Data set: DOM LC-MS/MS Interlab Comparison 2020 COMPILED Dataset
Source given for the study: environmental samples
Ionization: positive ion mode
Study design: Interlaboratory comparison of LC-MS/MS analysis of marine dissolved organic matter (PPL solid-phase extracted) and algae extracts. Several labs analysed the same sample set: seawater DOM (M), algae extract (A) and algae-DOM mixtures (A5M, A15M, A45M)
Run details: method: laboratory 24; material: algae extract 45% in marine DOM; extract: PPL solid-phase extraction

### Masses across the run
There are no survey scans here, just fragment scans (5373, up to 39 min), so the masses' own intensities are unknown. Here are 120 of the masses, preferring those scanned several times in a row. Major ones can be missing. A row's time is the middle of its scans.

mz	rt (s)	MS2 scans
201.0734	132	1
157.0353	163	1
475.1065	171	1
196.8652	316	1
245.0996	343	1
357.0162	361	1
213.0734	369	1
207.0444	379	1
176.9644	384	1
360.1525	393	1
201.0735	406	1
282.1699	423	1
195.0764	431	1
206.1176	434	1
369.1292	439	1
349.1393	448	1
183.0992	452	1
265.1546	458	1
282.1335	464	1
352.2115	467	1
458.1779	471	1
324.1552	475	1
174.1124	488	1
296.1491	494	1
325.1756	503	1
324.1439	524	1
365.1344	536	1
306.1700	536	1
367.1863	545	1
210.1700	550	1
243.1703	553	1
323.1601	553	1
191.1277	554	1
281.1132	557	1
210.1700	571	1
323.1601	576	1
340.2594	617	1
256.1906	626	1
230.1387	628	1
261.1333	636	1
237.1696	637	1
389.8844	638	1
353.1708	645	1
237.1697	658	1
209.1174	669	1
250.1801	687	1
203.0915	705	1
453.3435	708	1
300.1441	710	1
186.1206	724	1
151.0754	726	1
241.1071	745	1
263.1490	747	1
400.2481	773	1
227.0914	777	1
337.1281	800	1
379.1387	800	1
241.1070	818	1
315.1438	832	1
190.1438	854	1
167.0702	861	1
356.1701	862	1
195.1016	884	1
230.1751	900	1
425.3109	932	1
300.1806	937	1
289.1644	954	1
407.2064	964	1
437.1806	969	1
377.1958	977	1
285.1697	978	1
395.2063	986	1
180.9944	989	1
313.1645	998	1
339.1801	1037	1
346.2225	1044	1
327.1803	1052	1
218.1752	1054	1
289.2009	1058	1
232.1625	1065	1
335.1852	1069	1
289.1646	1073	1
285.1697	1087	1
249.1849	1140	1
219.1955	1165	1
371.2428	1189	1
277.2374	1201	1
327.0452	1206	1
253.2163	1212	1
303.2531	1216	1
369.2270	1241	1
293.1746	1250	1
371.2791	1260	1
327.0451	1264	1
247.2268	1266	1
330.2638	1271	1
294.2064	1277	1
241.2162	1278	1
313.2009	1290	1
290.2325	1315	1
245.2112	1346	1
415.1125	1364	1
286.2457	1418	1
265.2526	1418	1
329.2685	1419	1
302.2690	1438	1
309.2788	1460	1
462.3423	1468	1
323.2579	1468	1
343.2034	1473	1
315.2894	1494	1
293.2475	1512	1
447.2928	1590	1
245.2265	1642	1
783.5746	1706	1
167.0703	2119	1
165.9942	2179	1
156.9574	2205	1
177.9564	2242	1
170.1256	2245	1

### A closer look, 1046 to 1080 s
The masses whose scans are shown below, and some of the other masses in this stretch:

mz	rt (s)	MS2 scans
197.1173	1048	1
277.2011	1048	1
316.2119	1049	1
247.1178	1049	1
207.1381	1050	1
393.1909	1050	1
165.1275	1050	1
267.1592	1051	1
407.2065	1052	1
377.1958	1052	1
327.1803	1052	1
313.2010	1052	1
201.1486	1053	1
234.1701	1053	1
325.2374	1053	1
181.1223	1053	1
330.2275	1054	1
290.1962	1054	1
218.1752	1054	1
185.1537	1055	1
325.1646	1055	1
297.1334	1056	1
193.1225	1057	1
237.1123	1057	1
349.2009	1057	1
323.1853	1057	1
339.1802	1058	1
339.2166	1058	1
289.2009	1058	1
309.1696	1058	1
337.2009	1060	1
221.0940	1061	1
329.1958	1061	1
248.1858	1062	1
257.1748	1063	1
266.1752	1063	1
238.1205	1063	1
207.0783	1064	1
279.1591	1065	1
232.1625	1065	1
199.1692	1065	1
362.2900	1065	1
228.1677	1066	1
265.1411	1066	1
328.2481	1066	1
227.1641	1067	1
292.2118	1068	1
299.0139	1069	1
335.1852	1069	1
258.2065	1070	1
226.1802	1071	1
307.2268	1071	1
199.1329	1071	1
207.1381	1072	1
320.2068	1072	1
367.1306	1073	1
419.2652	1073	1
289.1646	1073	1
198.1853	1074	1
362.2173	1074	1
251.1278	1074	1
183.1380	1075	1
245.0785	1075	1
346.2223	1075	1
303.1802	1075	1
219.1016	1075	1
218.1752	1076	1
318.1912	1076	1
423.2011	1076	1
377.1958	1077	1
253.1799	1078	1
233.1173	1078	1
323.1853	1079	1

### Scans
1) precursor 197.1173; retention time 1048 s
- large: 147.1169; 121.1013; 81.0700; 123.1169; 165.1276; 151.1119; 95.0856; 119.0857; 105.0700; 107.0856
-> Composition C11H17O3+; not identified further.
Fragment ions:
- 151.1119 C10H15O+ (loss of CH2O2)
- 123.1169 C9H15+ (loss of C2H2O3)
- 121.1013 C9H13+ (loss of C2H4O3)
- 119.0857 C9H11+ (loss of C2H6O3)
- 107.0856 C8H11+ (loss of C3H6O3)
- 105.0700 C8H9+ (loss of C3H8O3)
- 95.0856 C7H11+
- 81.0700 C6H9+

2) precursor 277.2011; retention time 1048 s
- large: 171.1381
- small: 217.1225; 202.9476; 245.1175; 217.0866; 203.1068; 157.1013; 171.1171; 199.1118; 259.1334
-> Composition C14H29O5+; not identified further. A better scan would help confirm this.

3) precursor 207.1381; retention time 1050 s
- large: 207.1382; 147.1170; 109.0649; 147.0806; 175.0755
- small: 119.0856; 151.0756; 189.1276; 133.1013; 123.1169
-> Composition C13H19O2+; not identified further.
Fragment ions:
- 207.1382 C13H19O2+ precursor
- 189.1276 C13H17O+ (loss of H2O)
- 151.0756 C9H11O2+ (loss of C4H8)
- 147.1170 C11H15+ (loss of C2H4O2)
- 147.0806 C10H11O+ (loss of C3H8O)
- 133.1013 C10H13+ (loss of C3H6O2)
- 123.1169 C9H15+ (loss of C4H4O2)
- 119.0856 C9H11+ (loss of C4H8O2)
- 109.0649 C7H9O+ (loss of C6H10O)

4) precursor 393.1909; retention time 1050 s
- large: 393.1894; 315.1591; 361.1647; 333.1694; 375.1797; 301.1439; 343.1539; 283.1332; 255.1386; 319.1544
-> C21H29O7+; most likely C21H28O7 as [M+H]+. No structure assigned.
Fragment ions:
- 393.1894 C21H29O7+ precursor
- 375.1797 C21H27O6+ (loss of H2O)
- 361.1647 C20H25O6+ (loss of CH4O)
- 343.1539 C20H23O5+
- 333.1694 C19H25O5+ (loss of C2H4O2)
- 319.1544 C18H23O5+ (loss of C3H6O2)
- 315.1591 C19H23O4+ (loss of C2H6O3)
- 301.1439 C18H21O4+ (loss of C3H8O3)
- 283.1332 C18H19O3+
- 255.1386 C17H19O2+

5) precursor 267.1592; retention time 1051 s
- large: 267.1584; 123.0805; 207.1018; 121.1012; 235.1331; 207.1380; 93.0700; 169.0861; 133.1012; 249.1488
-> Composition C15H23O4+; not identified further.
Fragment ions:
- 267.1584 C15H23O4+ precursor
- 249.1488 C15H21O3+ (loss of H2O)
- 235.1331 C14H19O3+ (loss of CH4O)
- 207.1380 C13H19O2+ (loss of C2H4O2)
- 207.1018 C12H15O3+ (loss of C3H8O)
- 169.0861 C9H13O3+ (loss of C6H10O)
- 133.1012 C10H13+
- 123.0805 C8H11O+
- 121.1012 C9H13+
- 93.0700 C7H9+

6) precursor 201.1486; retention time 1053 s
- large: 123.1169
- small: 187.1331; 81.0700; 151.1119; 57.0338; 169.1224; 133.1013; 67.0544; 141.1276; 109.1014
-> Composition C11H21O3+; not identified further.
Fragment ions:
- 187.1331 C10H19O3+ (loss of CH2)
- 169.1224 C10H17O2+ (loss of CH4O)
- 151.1119 C10H15O+
- 141.1276 C9H17O+ (loss of C2H4O2)
- 133.1013 C10H13+
- 123.1169 C9H15+ (loss of C2H6O3)
- 109.1014 C8H13+ (loss of C3H8O3)
- 81.0700 C6H9+
- 67.0544 C5H7+
- 57.0338 C3H5O+

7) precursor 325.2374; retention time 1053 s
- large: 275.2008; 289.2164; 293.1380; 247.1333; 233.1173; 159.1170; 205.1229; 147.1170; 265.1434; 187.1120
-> C19H33O4+; most likely C19H32O4 as [M+H]+. No structure assigned.
Fragment ions:
- 289.2164 C19H29O2+ (loss of 2 H2O)
- 275.2008 C18H27O2+
- 159.1170 C12H15+
- 147.1170 C11H15+

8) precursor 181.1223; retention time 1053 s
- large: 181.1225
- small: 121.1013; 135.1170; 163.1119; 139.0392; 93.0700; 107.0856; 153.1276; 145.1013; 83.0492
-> [M+H]+ of C11H16O2, probably Dihydroactinidiolide, CC1(C)CCCC2(C)OC(=O)C=C12. Likely class: Benzofurans.
Candidates for C11H16O2 [M+H]+, with the chance of each:
- Dihydroactinidiolide, CC1(C)CCCC2(C)OC(=O)C=C12: 0.80
- something else: 0.20
Fragment ions:
- 181.1225 C11H17O2+ precursor
- 163.1119 C11H15O+ (loss of H2O)
- 153.1276 C10H17O+ (loss of CO)
- 145.1013 C11H13+ (loss of 2 H2O)
- 135.1170 C10H15+ (loss of CH2O2)
- 121.1013 C9H13+ (loss of C2H4O2)
- 107.0856 C8H11+ (loss of C3H6O2)
- 93.0700 C7H9+ (loss of C4H8O2)
- 83.0492 C5H7O+ (loss of C6H10O)

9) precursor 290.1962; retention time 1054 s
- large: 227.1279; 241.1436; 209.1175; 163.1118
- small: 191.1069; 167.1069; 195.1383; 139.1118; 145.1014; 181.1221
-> Composition C14H28NO5+; not identified further.
Fragment ions:
- 241.1436 C13H21O4+
- 227.1279 C12H19O4+
- 209.1175 C12H17O3+
- 195.1383 C12H19O2+
- 191.1069 C12H15O2+
- 181.1221 C11H17O2+
- 163.1118 C11H15O+
- 145.1014 C11H13+
- 139.1118 C9H15O+

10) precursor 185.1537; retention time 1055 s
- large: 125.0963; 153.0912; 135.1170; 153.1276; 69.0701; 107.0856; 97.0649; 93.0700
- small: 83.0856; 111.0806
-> C11H21O2+; most likely C11H20O2 as [M+H]+. No structure assigned.
Fragment ions:
- 153.1276 C10H17O+ (loss of CH4O)
- 135.1170 C10H15+
- 125.0963 C8H13O+ (loss of C3H8O)
- 111.0806 C7H11O+ (loss of C4H10O)
- 107.0856 C8H11+
- 97.0649 C6H9O+ (loss of C5H12O)
- 93.0700 C7H9+
- 83.0856 C6H11+
- 69.0701 C5H9+

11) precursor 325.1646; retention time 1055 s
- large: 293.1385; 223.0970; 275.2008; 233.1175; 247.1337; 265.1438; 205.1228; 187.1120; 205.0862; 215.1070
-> C17H25O6+; most likely C17H24O6 as [M+H]+. No structure assigned.
Fragment ions:
- 293.1385 C16H21O5+ (loss of CH4O)
- 265.1438 C15H21O4+ (loss of C2H4O2)
- 247.1337 C15H19O3+ (loss of C2H6O3)
- 233.1175 C14H17O3+ (loss of C3H8O3)
- 223.0970 C12H15O4+
- 215.1070 C14H15O2+
- 205.1228 C13H17O2+
- 205.0862 C12H13O3+
- 187.1120 C13H15O+

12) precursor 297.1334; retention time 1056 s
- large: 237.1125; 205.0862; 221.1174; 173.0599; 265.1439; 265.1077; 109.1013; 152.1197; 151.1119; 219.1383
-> C15H21O6+; most likely C15H20O6 as [M+H]+. No structure assigned.
Fragment ions:
- 265.1077 C14H17O5+ (loss of CH4O)
- 237.1125 C13H17O4+ (loss of C2H4O2)
- 221.1174 C13H17O3+ (loss of C2H4O3)
- 219.1383 C14H19O2+ (loss of CH2O4)
- 205.0862 C12H13O3+ (loss of C3H8O3)
- 151.1119 C10H15O+
- 109.1013 C8H13+

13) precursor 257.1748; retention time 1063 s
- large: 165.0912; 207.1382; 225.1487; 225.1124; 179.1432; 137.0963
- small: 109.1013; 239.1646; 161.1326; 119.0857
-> C14H25O4+; most likely C14H24O4 as [M+H]+. No structure assigned.
Fragment ions:
- 239.1646 C14H23O3+ (loss of H2O)
- 225.1487 C13H21O3+ (loss of CH4O)
- 207.1382 C13H19O2+
- 179.1432 C12H19O+ (loss of C2H6O3)
- 161.1326 C12H17+
- 137.0963 C9H13O+
- 119.0857 C9H11+
- 109.1013 C8H13+

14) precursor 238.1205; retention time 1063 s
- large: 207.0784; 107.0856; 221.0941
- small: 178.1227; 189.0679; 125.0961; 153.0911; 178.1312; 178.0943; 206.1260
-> Tentative composition C10H21ClNO3+. This ion alone may not settle the call.
Fragment ions:
- 221.0941 C10H18ClO3+ (loss of NH3)
- 207.0784 C9H16ClO3+ (loss of CH5N)
- 189.0679 C9H14ClO2+
- 125.0961 C8H13O+
- 107.0856 C8H11+

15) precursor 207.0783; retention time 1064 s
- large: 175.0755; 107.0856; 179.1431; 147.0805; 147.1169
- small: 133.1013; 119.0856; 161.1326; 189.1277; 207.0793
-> Tentative composition C9H16ClO3+. May be an in-source fragment. Some main peaks are unassigned, so the spectrum may be mixed.

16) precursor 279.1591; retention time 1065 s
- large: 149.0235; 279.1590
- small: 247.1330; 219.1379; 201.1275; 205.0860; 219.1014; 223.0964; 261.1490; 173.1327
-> [M+H]+ of C16H22O4; probably Dibutyl phthalate, CCCCOC(=O)c1ccccc1C(=O)OCCCC or a near isomer. Likely class: Benzene and substituted derivatives.
Candidates for C16H22O4 [M+H]+, with the chance of each:
- Dibutyl phthalate, CCCCOC(=O)c1ccccc1C(=O)OCCCC: 0.45
- Diisobutyl phthalate, CC(C)COC(=O)c1ccccc1C(=O)OCC(C)C: 0.11
- Dibutyl terephthalate, CCCCOC(=O)c1ccc(C(=O)OCCCC)cc1: 0.06
- bis(2-methylpropyl) benzene-1,4-dicarboxylate, CC(C)COC(=O)c1ccc(C(=O)OCC(C)C)cc1: 0.04
- di-sec-butyl phthalate, CCC(C)OC(=O)c1ccccc1C(=O)OC(C)CC: 0.03
- something else: 0.31
Fragment ions:
- 279.1590 C16H23O4+ precursor
- 261.1490 C16H21O3+ (loss of H2O)
- 247.1330 C15H19O3+ (loss of CH4O)
- 223.0964 C12H15O4+ (loss of C4H8)
- 219.1379 C14H19O2+ (loss of C2H4O2)
- 219.1014 C13H15O3+ (loss of C3H8O)
- 205.0860 C12H13O3+ (loss of C4H10O)
- 201.1275 C14H17O+ (loss of C2H6O3)
- 173.1327 C13H17+
- 149.0235 C8H5O3+

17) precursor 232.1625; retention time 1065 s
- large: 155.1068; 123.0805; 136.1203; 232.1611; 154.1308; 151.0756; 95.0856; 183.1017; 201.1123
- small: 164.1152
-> Tentatively 11-methoxy-11-oxoundecanoic acid, COC(=O)CCCCCCCCCC(=O)O or a related isomer (C12H22O4, [M+H]+). The selected precursor is its M+1 isotope peak.

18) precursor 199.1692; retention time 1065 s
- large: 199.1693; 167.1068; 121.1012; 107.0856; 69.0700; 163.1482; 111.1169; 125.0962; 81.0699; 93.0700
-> C12H23O2+; most likely C12H22O2 as [M+H]+. No structure assigned.
Fragment ions:
- 199.1693 C12H23O2+ precursor
- 163.1482 C12H19+ (loss of 2 H2O)
- 125.0962 C8H13O+ (loss of C4H10O)
- 121.1012 C9H13+
- 111.1169 C8H15+ (loss of C4H8O2)
- 107.0856 C8H11+
- 93.0700 C7H9+
- 81.0699 C6H9+
- 69.0700 C5H9+

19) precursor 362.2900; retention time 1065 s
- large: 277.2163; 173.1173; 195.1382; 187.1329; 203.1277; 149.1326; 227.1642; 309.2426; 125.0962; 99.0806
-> C19H40NO5+; most likely C19H36O5 as [M+NH4]+. No structure assigned. Likely class: Fatty Acyls.
Fragment ions:
- 309.2426 C19H33O3+ (loss of 2 H2O + NH3)
- 277.2163 C18H29O2+
- 203.1277 C10H19O4+
- 195.1382 C12H19O2+
- 187.1329 C10H19O3+
- 173.1173 C9H17O3+
- 149.1326 C11H17+
- 125.0962 C8H13O+
- 99.0806 C6H11O+

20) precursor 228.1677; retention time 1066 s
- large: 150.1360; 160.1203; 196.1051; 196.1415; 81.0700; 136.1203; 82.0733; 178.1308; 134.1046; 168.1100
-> Composition C13H23O3+; not identified further. The selected precursor is its M+1 isotope peak.

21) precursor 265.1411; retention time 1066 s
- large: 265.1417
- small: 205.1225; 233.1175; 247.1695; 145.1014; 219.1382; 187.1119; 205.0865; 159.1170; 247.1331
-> Tentative composition C13H22NaO4+.
Fragment ions:
- 265.1417 C13H22NaO4+ precursor
- 205.1225 C13H17O2+
- 187.1119 C13H15O+
- 159.1170 C12H15+
- 145.1014 C11H13+

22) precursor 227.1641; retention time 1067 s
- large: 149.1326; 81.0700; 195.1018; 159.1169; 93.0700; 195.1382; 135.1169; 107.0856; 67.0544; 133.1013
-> C13H23O3+; most likely C13H22O3 as [M+H]+. No structure assigned. Likely class: Fatty Acyls.
Fragment ions:
- 195.1382 C12H19O2+ (loss of CH4O)
- 159.1169 C12H15+
- 149.1326 C11H17+ (loss of C2H6O3)
- 135.1169 C10H15+ (loss of C3H8O3)
- 133.1013 C10H13+
- 107.0856 C8H11+
- 93.0700 C7H9+
- 81.0700 C6H9+
- 67.0544 C5H7+

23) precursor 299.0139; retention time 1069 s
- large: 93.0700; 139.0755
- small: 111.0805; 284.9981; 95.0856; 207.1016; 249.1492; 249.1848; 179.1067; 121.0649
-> Tentative formulas, best first: C10H12BrN4O2+, score 0.75. If right, neutral C10H11BrN4O2, [M+H]+. Assuming C10H12BrN4O2+: fragment formulas: 284.9981 C9H10BrN4O2+, 139.0755 C8H11O2+, 121.0649 C8H9O+, 111.0805 C7H11O+, 95.0856 C7H11+, 93.0700 C7H9+.

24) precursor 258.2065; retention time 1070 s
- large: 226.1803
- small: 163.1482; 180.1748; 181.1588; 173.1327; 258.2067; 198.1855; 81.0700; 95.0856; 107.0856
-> C14H28NO3+; most likely C14H27NO3 as [M+H]+. No structure assigned.
Candidates for C14H27NO3 [M+H]+, with the chance of each:
- COC(=O)CCCCCCCCCCCC(N)=O (in silico): 0.09
- 14-amino-14-oxotetradecanoic acid, NC(=O)CCCCCCCCCCCCC(=O)O (in silico): 0.03
- something else: 0.88
Fragment ions:
- 258.2067 C14H28NO3+ precursor
- 226.1803 C13H24NO2+ (loss of CH4O)
- 198.1855 C12H24NO+ (loss of C2H4O2)
- 181.1588 C12H21O+ (loss of C2H7NO2)
- 180.1748 C12H22N+ (loss of C2H6O3)
- 173.1327 C13H17+
- 163.1482 C12H19+

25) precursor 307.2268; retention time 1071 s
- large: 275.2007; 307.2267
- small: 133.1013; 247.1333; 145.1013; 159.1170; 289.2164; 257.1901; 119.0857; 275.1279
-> Composition C19H31O3+; not identified further.
Fragment ions:
- 307.2267 C19H31O3+ precursor
- 289.2164 C19H29O2+ (loss of H2O)
- 275.2007 C18H27O2+ (loss of CH4O)
- 257.1901 C18H25O+
- 159.1170 C12H15+
- 145.1013 C11H13+
- 133.1013 C10H13+
- 119.0857 C9H11+

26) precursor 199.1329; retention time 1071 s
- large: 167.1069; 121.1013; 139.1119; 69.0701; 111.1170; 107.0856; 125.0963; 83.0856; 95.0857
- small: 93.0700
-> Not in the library, but it fragments like Methyl jasmonate (CCC=CCC1C(=O)CCC1CC(=O)OC) offset by -26.0157 = -C2H2. Likely C11H18O3, observed as [M+H]+. Treat the relationship as a lead only.
Fragment ions:
- 167.1069 C10H15O2+ (loss of CH4O)
- 139.1119 C9H15O+ (loss of C2H4O2)
- 125.0963 C8H13O+ (loss of C3H6O2)
- 121.1013 C9H13+ (loss of C2H6O3)
- 107.0856 C8H11+ (loss of C3H8O3)
- 95.0857 C7H11+
- 93.0700 C7H9+
- 83.0856 C6H11+
- 69.0701 C5H9+

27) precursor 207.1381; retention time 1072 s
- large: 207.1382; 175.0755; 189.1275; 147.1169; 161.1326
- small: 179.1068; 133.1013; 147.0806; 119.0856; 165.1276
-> Composition C13H19O2+; not identified further.
Fragment ions:
- 207.1382 C13H19O2+ precursor
- 189.1275 C13H17O+ (loss of H2O)
- 179.1068 C11H15O2+ (loss of C2H4)
- 165.1276 C11H17O+ (loss of C2H2O)
- 161.1326 C12H17+ (loss of CH2O2)
- 147.1169 C11H15+ (loss of C2H4O2)
- 147.0806 C10H11O+ (loss of C3H8O)
- 133.1013 C10H13+ (loss of C3H6O2)
- 119.0856 C9H11+ (loss of C4H8O2)

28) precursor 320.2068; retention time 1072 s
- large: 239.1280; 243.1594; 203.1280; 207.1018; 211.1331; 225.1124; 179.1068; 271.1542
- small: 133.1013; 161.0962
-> Composition C15H30NO6+; not identified further.
Fragment ions:
- 271.1542 C14H23O5+
- 243.1594 C13H23O4+ (loss of C2H7NO2)
- 239.1280 C13H19O4+
- 225.1124 C12H17O4+
- 211.1331 C12H19O3+
- 207.1018 C12H15O3+
- 203.1280 C10H19O4+
- 161.0962 C11H13O+
- 133.1013 C10H13+

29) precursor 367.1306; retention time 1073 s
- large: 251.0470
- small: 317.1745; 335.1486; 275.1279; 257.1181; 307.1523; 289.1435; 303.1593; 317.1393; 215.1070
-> Reads as calcium adduct ion (CaC16H25NO6+).

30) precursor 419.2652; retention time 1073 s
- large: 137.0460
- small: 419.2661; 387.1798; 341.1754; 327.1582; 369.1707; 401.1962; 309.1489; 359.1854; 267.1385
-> Tentative composition C22H35N4O4+.
Fragment ions:
- 419.2661 C22H35N4O4+ precursor
- 137.0460 C5H5N4O+

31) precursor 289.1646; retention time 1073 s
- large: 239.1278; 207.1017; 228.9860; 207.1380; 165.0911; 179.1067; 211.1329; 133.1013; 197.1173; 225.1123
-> C14H25O6+; most likely C14H24O6 as [M+H]+. No structure assigned.
Fragment ions:
- 239.1278 C13H19O4+
- 225.1123 C12H17O4+
- 211.1329 C12H19O3+ (loss of C2H6O3)
- 207.1380 C13H19O2+
- 207.1017 C12H15O3+
- 197.1173 C11H17O3+ (loss of C3H8O3)
- 179.1067 C11H15O2+
- 133.1013 C10H13+

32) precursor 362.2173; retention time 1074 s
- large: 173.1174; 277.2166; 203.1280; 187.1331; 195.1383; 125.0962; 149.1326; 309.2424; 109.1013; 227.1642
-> Tentative composition C17H32NO7+. This spectrum alone may not be enough to confirm it.
Fragment ions:
- 227.1642 C13H23O3+
- 203.1280 C10H19O4+
- 195.1383 C12H19O2+
- 187.1331 C10H19O3+
- 173.1174 C9H17O3+
- 149.1326 C11H17+
- 125.0962 C8H13O+
- 109.1013 C8H13+

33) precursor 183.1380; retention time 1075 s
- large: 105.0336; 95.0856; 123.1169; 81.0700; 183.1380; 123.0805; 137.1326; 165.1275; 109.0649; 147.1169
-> C11H19O2+; most likely C11H18O2 as [M+H]+. No structure assigned.
Fragment ions:
- 183.1380 C11H19O2+ precursor
- 165.1275 C11H17O+ (loss of H2O)
- 147.1169 C11H15+ (loss of 2 H2O)
- 137.1326 C10H17+ (loss of CH2O2)
- 123.1169 C9H15+ (loss of C2H4O2)
- 123.0805 C8H11O+ (loss of C3H8O)
- 109.0649 C7H9O+ (loss of C4H10O)
- 95.0856 C7H11+ (loss of C4H8O2)
- 81.0700 C6H9+

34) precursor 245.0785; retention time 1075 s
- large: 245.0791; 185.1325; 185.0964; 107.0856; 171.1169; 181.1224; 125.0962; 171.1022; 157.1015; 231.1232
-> Tentative composition C12H14NaO4+. A better scan would help confirm this.

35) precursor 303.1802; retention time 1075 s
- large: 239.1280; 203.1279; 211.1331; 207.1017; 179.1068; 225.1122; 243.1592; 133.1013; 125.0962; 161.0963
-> C15H27O6+; most likely C15H26O6 as [M+H]+. No structure assigned. Likely class: Fatty Acyls.
Fragment ions:
- 243.1592 C13H23O4+ (loss of C2H4O2)
- 239.1280 C13H19O4+
- 225.1122 C12H17O4+
- 211.1331 C12H19O3+ (loss of C3H8O3)
- 207.1017 C12H15O3+
- 203.1279 C10H19O4+
- 161.0963 C11H13O+
- 133.1013 C10H13+
- 125.0962 C8H13O+

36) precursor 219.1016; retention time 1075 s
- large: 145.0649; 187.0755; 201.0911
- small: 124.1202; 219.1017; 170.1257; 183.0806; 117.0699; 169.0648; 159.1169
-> Composition C13H15O3+; not identified further.
Fragment ions:
- 219.1017 C13H15O3+ precursor
- 201.0911 C13H13O2+ (loss of H2O)
- 187.0755 C12H11O2+ (loss of CH4O)
- 183.0806 C13H11O+ (loss of 2 H2O)
- 169.0648 C12H9O+
- 145.0649 C10H9O+ (loss of C3H6O2)
- 117.0699 C9H9+

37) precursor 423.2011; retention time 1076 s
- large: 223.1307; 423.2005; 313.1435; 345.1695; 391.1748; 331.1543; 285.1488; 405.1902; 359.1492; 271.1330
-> C22H31O8+; most likely C22H30O8 as [M+H]+. No structure assigned.
Fragment ions:
- 423.2005 C22H31O8+ precursor
- 405.1902 C22H29O7+ (loss of H2O)
- 391.1748 C21H27O7+ (loss of CH4O)
- 359.1492 C20H23O6+
- 345.1695 C20H25O5+ (loss of C2H6O3)
- 331.1543 C19H23O5+ (loss of C3H8O3)
- 313.1435 C19H21O4+
- 285.1488 C18H21O3+
- 271.1330 C17H19O3+

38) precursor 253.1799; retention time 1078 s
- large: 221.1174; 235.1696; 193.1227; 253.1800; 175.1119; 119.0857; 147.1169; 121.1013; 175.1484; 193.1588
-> C15H25O3+; most likely C15H24O3 as [M+H]+. No structure assigned.
Fragment ions:
- 253.1800 C15H25O3+ precursor
- 235.1696 C15H23O2+ (loss of H2O)
- 193.1588 C13H21O+ (loss of C2H4O2)
- 193.1227 C12H17O2+ (loss of C3H8O)
- 175.1484 C13H19+ (loss of C2H6O3)
- 175.1119 C12H15O+
- 147.1169 C11H15+
- 121.1013 C9H13+
- 119.0857 C9H11+

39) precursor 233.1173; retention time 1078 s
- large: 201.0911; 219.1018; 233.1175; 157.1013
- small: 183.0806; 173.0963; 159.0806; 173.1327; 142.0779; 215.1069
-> Composition C14H17O3+; not identified further.
Fragment ions:
- 233.1175 C14H17O3+ precursor
- 219.1018 C13H15O3+ (loss of CH2)
- 215.1069 C14H15O2+ (loss of H2O)
- 201.0911 C13H13O2+ (loss of CH4O)
- 183.0806 C13H11O+
- 173.0963 C12H13O+ (loss of C2H4O2)
- 159.0806 C11H11O+ (loss of C3H6O2)
- 157.1013 C12H13+ (loss of C2H4O3)

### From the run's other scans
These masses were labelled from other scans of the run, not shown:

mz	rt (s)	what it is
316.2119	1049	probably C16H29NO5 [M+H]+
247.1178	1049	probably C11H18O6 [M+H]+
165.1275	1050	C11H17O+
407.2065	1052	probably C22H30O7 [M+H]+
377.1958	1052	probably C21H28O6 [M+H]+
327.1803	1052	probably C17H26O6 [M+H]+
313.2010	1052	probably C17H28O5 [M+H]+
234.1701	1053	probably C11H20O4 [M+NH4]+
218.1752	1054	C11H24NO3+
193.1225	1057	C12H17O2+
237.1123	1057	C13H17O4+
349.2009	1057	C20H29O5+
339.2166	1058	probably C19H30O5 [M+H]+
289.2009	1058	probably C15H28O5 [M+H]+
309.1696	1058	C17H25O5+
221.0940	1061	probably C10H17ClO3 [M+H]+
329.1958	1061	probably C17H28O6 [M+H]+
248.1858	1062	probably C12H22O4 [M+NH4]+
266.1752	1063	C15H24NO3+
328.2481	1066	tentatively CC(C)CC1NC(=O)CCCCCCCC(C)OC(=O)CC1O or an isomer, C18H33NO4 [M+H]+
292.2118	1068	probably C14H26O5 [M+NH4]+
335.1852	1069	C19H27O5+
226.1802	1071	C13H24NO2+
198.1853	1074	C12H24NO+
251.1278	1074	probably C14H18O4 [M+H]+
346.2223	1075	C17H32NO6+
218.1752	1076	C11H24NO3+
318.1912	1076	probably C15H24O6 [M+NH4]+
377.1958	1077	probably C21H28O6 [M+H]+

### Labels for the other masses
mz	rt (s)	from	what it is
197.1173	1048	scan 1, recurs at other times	C11H17O3+ (perhaps background, or a peak's tail)
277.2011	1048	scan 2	probably C14H29O5+
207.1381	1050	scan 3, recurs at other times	C13H19O2+ (perhaps background, or a peak's tail)
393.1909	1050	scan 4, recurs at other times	probably C21H28O7 [M+H]+ (perhaps background, or a peak's tail)
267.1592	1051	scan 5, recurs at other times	C15H23O4+ (perhaps background, or a peak's tail)
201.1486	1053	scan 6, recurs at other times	C11H21O3+ (perhaps background, or a peak's tail)
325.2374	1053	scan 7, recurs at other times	probably C19H32O4 [M+H]+ (perhaps background, or a peak's tail)
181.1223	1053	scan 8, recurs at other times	likely Dihydroactinidiolide, C11H16O2 [M+H]+ (perhaps background, or a peak's tail)
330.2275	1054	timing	probably [M+NH4]+ of the molecule that gives 313.2010 (C17H28O5)
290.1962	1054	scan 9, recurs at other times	C14H28NO5+ (perhaps background, or a peak's tail)
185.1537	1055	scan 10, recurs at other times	probably C11H20O2 [M+H]+ (perhaps background, or a peak's tail)
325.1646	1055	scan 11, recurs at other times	probably C17H24O6 [M+H]+ (perhaps background, or a peak's tail)
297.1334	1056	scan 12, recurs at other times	probably C15H20O6 [M+H]+ (perhaps background, or a peak's tail)
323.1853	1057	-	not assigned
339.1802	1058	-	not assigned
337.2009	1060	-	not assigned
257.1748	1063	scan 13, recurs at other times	probably C14H24O4 [M+H]+ (perhaps background, or a peak's tail)
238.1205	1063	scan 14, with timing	probably [M+NH4]+ of the molecule that gives 221.0940 (C10H17ClO3)
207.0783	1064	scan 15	tentatively C9H16ClO3+ (the spectrum may be mixed)
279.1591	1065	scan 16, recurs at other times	likely Dibutyl phthalate or an isomer, C16H22O4 [M+H]+, usually a lab contaminant (perhaps background, or a peak's tail)
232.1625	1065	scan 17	perhaps an isotope peak of C12H23O4+
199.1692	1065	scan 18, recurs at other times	probably C12H22O2 [M+H]+ (perhaps background, or a peak's tail)
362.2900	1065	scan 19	probably C19H36O5 [M+NH4]+
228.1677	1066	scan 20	perhaps an isotope peak of C13H23O3+
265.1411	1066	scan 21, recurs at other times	tentatively C13H22NaO4+ (perhaps background, or a peak's tail)
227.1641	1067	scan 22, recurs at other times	probably C13H22O3 [M+H]+ (perhaps background, or a peak's tail)
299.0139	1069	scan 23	not assigned
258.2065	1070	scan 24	probably C14H27NO3 [M+H]+
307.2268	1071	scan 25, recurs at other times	C19H31O3+ (perhaps background, or a peak's tail)
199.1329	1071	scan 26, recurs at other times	probably C11H18O3 [M+H]+ (perhaps background, or a peak's tail)
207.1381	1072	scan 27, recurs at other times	C13H19O2+ (perhaps background, or a peak's tail)
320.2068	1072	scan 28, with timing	probably [M+NH4]+ of the molecule that gives 303.1802 (C15H26O6)
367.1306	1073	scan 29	probably a calcium adduct ion
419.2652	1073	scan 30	tentatively C22H35N4O4+
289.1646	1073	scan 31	probably C14H24O6 [M+H]+
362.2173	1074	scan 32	tentatively C17H32NO7+
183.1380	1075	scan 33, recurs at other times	probably C11H18O2 [M+H]+ (perhaps background, or a peak's tail)
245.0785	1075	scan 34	tentatively C12H14NaO4+
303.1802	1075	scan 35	probably C15H26O6 [M+H]+
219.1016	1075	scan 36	C13H15O3+
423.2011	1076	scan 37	probably C22H30O8 [M+H]+
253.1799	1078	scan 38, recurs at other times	probably C15H24O3 [M+H]+ (perhaps background, or a peak's tail)
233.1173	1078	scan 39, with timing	probably [M+H-H2O]+ of the molecule that gives 251.1278 (C14H18O4)
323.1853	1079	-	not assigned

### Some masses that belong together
- At 1052 s, 2 masses probably come from one molecule, C17H28O5: 313.2010 [M+H]+ and 330.2275 [M+NH4]+.
- At 1061 s, 2 masses probably come from one molecule, C10H17ClO3: 221.0940 [M+H]+ and 238.1205 [M+NH4]+.
- At 1074 s, 2 masses probably come from one molecule, C14H18O4: 251.1278 [M+H]+ and 233.1173 [M+H-H2O]+.
- At 1075 s, 2 masses probably come from one molecule, C15H26O6: 303.1802 [M+H]+ and 320.2068 [M+NH4]+.